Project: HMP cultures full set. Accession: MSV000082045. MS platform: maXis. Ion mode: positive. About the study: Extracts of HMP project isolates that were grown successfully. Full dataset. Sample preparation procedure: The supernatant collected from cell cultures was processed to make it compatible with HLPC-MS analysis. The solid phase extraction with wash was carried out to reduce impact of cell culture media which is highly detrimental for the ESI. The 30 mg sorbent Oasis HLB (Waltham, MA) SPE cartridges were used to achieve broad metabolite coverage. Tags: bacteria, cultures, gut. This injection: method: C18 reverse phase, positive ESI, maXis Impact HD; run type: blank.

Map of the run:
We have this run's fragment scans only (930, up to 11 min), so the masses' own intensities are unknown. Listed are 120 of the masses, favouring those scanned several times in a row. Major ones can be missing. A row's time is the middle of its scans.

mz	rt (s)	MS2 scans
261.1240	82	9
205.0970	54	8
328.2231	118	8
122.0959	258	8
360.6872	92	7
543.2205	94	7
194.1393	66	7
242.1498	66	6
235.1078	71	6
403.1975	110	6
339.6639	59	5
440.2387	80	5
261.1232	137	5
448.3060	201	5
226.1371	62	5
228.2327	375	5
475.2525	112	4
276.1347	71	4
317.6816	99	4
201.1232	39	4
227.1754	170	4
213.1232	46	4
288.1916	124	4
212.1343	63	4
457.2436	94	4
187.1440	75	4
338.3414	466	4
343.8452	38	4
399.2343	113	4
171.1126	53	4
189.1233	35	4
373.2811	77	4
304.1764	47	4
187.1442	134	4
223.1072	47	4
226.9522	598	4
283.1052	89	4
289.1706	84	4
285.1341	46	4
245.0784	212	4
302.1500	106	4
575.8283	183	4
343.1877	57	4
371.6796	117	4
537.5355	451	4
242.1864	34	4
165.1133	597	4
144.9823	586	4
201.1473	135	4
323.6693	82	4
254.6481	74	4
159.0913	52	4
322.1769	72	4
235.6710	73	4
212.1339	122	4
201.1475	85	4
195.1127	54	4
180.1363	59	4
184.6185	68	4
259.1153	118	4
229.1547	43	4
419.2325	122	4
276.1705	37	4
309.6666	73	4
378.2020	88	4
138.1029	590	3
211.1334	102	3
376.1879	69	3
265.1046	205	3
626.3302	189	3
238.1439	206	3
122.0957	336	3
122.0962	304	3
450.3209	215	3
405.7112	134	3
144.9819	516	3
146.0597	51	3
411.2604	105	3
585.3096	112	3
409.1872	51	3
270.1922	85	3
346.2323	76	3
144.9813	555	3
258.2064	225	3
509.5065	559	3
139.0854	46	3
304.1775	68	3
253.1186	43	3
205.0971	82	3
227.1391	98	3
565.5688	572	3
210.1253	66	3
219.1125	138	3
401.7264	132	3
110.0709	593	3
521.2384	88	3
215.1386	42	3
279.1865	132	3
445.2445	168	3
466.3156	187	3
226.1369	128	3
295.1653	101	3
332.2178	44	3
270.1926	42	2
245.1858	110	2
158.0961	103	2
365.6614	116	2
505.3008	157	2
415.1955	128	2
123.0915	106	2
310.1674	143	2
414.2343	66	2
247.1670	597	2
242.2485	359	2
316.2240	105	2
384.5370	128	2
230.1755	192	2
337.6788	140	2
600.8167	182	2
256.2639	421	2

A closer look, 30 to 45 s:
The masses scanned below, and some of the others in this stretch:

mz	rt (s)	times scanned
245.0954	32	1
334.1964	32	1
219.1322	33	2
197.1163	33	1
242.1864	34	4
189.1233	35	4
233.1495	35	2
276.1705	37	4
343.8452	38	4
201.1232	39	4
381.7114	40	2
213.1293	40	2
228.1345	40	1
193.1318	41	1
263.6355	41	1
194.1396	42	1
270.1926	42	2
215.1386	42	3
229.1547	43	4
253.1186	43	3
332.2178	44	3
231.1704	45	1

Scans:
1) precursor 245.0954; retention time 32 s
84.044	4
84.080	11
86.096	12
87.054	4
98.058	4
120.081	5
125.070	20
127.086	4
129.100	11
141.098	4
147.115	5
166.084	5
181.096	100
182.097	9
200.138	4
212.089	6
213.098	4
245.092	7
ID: Ion C10H17N2O3S+, likely [M+H]+ of C10H16N2O3S; structure open. A better scan would help confirm this.
Assigned peaks: 245.092 C10H17N2O3S+ precursor | 181.096 C9H13N2O2+ (loss of CH4OS) | 127.086 C6H11N2O+ (loss of C4H6O2S) | 125.070 C6H9N2O+ (loss of C4H8O2S) | 87.054 C3H7N2O+ (loss of C7H10O2S) | 86.096 C5H12N+ (loss of C5H5NO3S) | 84.080 C5H10N+ (loss of C5H7NO3S) | 84.044 C4H6NO+ (loss of C6H11NO2S)
Chance of each structure for C10H16N2O3S [M+H]+: Cyclo(L-Pro-OMet), C[S+]([O-])CCC1NC(=O)C2CCCN2C1=O 14% | not listed 86%

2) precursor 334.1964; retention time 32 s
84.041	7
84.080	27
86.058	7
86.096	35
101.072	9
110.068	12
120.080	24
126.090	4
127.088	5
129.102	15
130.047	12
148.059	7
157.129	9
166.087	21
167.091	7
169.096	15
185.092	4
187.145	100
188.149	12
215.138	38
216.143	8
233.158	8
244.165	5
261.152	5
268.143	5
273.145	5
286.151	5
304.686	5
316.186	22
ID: Ion C14H28N3O6+, likely [M+H]+ of C14H27N3O6; structure open. Class: Polypeptides. A better scan would help confirm this.
Assigned peaks: 316.186 C14H26N3O5+ (loss of H2O) | 244.165 C11H22N3O3+ (loss of C3H6O3) | 215.138 C10H19N2O3+ (loss of C4H9NO3) | 185.092 C8H13N2O3+ (loss of C6H15NO3) | 169.096 C8H13N2O2+ (loss of C6H15NO4) | 166.087 C9H12NO2+ | 148.059 C5H10NO4+ (loss of C9H18N2O2) | 129.102 C6H13N2O+ | 126.090 C7H12NO+ | 86.096 C5H12N+ | 84.080 C5H10N+
Chance of each structure for C14H27N3O6 [M+H]+: Thr-Leu-Thr, CC(C)CC(NC(=O)C(N)C(C)O)C(=O)NC(C(=O)O)C(C)O 18% | Thr-Ile-Thr, CCC(C)C(NC(=O)C(N)C(C)O)C(=O)NC(C(=O)O)C(C)O 10% | not listed 72%

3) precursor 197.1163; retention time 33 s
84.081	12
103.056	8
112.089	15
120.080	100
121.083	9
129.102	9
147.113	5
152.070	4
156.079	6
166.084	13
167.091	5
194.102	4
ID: Small ions: 129.102 C6H13N2O+.

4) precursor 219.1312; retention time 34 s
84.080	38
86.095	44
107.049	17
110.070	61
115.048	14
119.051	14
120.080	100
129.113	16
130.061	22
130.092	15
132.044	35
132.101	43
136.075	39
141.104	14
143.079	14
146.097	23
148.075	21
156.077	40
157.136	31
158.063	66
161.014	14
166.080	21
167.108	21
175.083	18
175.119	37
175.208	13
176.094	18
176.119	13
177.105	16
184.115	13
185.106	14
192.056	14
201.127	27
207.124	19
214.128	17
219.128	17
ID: The ion at 110.070 would be the monomer if this is a proton-bound dimer. Small ions: 129.113 C5H13N4+.

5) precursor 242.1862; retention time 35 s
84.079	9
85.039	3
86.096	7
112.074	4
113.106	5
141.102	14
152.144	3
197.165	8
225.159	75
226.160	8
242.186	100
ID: Ion C12H24N3O2+, likely [M+H]+ of C12H23N3O2; structure open.
Assigned peaks: 242.186 C12H24N3O2+ precursor | 225.159 C12H21N2O2+ (loss of NH3) | 197.165 C11H21N2O+ (loss of CH3NO) | 141.102 C7H13N2O+ (loss of C5H11NO) | 113.106 C6H13N2+ (loss of C6H11NO2) | 112.074 C6H10NO+ (loss of C6H14N2O) | 86.096 C5H12N+ (loss of C7H12N2O2) | 85.039 C3H5N2O+ (loss of C9H19NO)
Chance of each structure for C12H23N3O2 [M+H]+: 3-(4-aminobutyl)-6-(2-methylpropyl)piperazine-2,5-dione, CC(C)CC1NC(=O)C(CCCCN)NC1=O 40% | 3-(4-aminobutyl)-6-[(2S)-butan-2-yl]piperazine-2,5-dione, CCC(C)C1NC(=O)C(CCCCN)NC1=O (in silico) 10% | not listed 50%

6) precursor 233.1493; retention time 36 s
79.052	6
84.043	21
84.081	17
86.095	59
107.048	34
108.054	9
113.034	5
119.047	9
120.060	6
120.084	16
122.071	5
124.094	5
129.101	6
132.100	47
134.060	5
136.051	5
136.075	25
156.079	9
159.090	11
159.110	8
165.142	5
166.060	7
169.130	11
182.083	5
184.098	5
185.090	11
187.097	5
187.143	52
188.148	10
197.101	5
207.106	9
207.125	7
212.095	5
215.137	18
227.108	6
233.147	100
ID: Ion C10H21N2O4+, likely [M+H]+ of C10H20N2O4; structure open. Class: Carboxylic acids and derivatives.
Assigned peaks: 233.147 C10H21N2O4+ precursor | 215.137 C10H19N2O3+ (loss of H2O) | 187.143 C9H19N2O2+ (loss of CH2O2) | 136.075 C8H10NO+ | 134.060 C8H8NO+ | 129.101 C6H13N2O+ (loss of C4H8O3) | 113.034 C4H5N2O2+ | 107.048 C7H7O+ | 86.095 C5H12N+ (loss of C5H9NO4) | 84.081 C5H10N+ (loss of C5H11NO4) | 84.043 C4H6NO+ (loss of C6H15NO3)

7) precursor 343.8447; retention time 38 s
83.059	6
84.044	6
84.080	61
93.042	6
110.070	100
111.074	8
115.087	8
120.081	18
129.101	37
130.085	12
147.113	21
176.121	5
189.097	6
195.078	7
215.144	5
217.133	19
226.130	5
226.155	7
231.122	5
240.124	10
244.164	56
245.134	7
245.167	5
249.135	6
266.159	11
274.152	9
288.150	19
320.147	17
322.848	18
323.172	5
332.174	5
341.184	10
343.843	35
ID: Small ions: 115.087 C5H11N2O+, 84.080 C5H10N+, 84.044 C4H6NO+. Possible markers: 84.080 (lysine or pipecolate immonium).

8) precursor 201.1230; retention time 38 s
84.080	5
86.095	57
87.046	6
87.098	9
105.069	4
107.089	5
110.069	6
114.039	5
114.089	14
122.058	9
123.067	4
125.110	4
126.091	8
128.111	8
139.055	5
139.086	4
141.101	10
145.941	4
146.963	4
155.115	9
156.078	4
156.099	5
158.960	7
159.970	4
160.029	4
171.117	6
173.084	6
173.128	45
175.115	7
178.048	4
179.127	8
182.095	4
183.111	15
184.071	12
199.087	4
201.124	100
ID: The ion is C9H17N2O3+.

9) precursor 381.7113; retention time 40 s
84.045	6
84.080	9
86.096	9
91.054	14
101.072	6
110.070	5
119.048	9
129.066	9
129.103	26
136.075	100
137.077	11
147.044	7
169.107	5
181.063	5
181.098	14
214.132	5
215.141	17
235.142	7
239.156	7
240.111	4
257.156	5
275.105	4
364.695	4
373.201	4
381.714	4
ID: Small ions: 136.075 C8H10NO+, 110.070 C5H8N3+, 91.054 C7H7+, 86.096 C5H12N+, 84.080 C5H10N+. Possible markers: 136.075 (tyrosine immonium).

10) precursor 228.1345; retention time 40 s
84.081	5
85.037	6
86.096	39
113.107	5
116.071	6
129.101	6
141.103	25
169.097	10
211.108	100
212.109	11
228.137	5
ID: The ion is C10H18N3O3+. A better scan would help confirm this.

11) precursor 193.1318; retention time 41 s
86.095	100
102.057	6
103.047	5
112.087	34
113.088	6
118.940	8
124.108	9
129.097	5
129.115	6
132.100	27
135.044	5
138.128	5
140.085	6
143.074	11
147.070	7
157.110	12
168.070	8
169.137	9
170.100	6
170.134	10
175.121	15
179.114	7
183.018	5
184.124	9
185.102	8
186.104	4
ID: Neutral losses: H2O to 175.121, 2 H2O to 157.110.

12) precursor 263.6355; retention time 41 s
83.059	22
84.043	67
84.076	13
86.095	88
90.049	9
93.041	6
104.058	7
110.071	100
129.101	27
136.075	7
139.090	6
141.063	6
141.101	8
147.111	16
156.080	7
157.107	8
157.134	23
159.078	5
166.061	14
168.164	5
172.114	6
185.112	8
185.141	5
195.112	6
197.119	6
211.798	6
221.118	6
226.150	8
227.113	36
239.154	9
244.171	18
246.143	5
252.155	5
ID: Not annotated.

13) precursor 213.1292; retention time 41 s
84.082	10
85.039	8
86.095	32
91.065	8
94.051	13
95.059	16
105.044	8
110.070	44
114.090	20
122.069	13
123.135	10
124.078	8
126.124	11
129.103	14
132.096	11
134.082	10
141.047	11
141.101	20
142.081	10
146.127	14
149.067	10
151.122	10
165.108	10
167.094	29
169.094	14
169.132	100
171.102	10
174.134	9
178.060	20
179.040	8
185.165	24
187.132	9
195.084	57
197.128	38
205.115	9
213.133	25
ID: Small ions: 151.122 C9H15N2+.

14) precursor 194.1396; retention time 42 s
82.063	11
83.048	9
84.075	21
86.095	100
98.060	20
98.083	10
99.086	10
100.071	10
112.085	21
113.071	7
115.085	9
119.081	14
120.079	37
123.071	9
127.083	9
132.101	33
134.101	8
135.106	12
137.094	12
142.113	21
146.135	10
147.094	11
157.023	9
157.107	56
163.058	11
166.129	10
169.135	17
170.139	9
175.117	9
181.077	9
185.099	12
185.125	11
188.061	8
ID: Ion formula probably C9H16N5+. Some main peaks are unassigned, so the spectrum may be mixed.

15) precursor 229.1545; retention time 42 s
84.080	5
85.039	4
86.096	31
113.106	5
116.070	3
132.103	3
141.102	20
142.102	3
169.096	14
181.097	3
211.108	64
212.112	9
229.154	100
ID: Ion C11H21N2O3+, likely [M+H]+ of C11H20N2O3; structure open.

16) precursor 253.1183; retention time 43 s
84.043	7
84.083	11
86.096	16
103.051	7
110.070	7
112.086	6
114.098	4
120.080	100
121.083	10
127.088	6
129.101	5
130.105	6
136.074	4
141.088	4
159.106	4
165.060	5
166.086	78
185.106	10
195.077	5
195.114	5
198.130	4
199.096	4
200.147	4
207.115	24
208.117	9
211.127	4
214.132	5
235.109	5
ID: Likely Ser-phe, NC(CO)C(=O)NC(Cc1ccccc1)C(=O)O or a close isomer (C12H16N2O4, [M+H]+). Class: Carboxylic acids and derivatives. A better scan would help confirm this.
Assigned peaks: 199.096 C10H15O4+ (loss of C2H2N2) | 166.086 C9H12NO2+ (loss of C3H5NO2) | 136.074 C8H10NO+ (loss of C4H7NO3) | 86.096 C5H12N+ (loss of C7H5NO4) | 84.043 C4H6NO+ (loss of C8H11NO3)
Chance of each structure for C12H16N2O4 [M+H]+: Ser-phe, NC(CO)C(=O)NC(Cc1ccccc1)C(=O)O 47% | H-Phe-Ser-OH, NC(Cc1ccccc1)C(=O)NC(CO)C(=O)O 3% | not listed 50%

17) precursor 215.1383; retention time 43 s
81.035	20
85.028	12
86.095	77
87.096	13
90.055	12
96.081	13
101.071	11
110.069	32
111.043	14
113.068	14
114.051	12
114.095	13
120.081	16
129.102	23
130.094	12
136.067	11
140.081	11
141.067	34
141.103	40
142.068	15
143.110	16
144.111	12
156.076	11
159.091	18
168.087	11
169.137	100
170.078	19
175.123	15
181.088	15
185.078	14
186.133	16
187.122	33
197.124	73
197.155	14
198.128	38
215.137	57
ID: Ion formula probably C10H19N2O3+.

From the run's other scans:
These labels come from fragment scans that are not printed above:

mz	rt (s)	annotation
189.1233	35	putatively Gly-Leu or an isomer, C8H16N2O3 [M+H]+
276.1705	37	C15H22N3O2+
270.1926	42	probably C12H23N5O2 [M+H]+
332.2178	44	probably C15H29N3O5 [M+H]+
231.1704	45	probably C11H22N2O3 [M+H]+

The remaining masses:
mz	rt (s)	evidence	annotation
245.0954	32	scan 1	probably C10H16N2O3S [M+H]+
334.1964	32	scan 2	probably C14H27N3O6 [M+H]+
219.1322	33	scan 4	no label
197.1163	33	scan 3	no label
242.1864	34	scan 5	probably C12H23N3O2 [M+H]+
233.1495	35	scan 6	probably C10H20N2O4 [M+H]+
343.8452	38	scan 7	no label
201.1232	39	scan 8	probably C9H17N2O3+
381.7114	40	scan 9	no label
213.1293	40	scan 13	no label
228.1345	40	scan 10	probably C10H18N3O3+
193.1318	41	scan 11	no label
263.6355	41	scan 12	no label
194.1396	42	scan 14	tentatively C9H16N5+ (the spectrum may be mixed)
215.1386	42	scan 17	tentatively C10H19N2O3+
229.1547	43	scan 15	probably C11H20N2O3 [M+H]+
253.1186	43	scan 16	likely Ser-phe or an isomer, C12H16N2O4 [M+H]+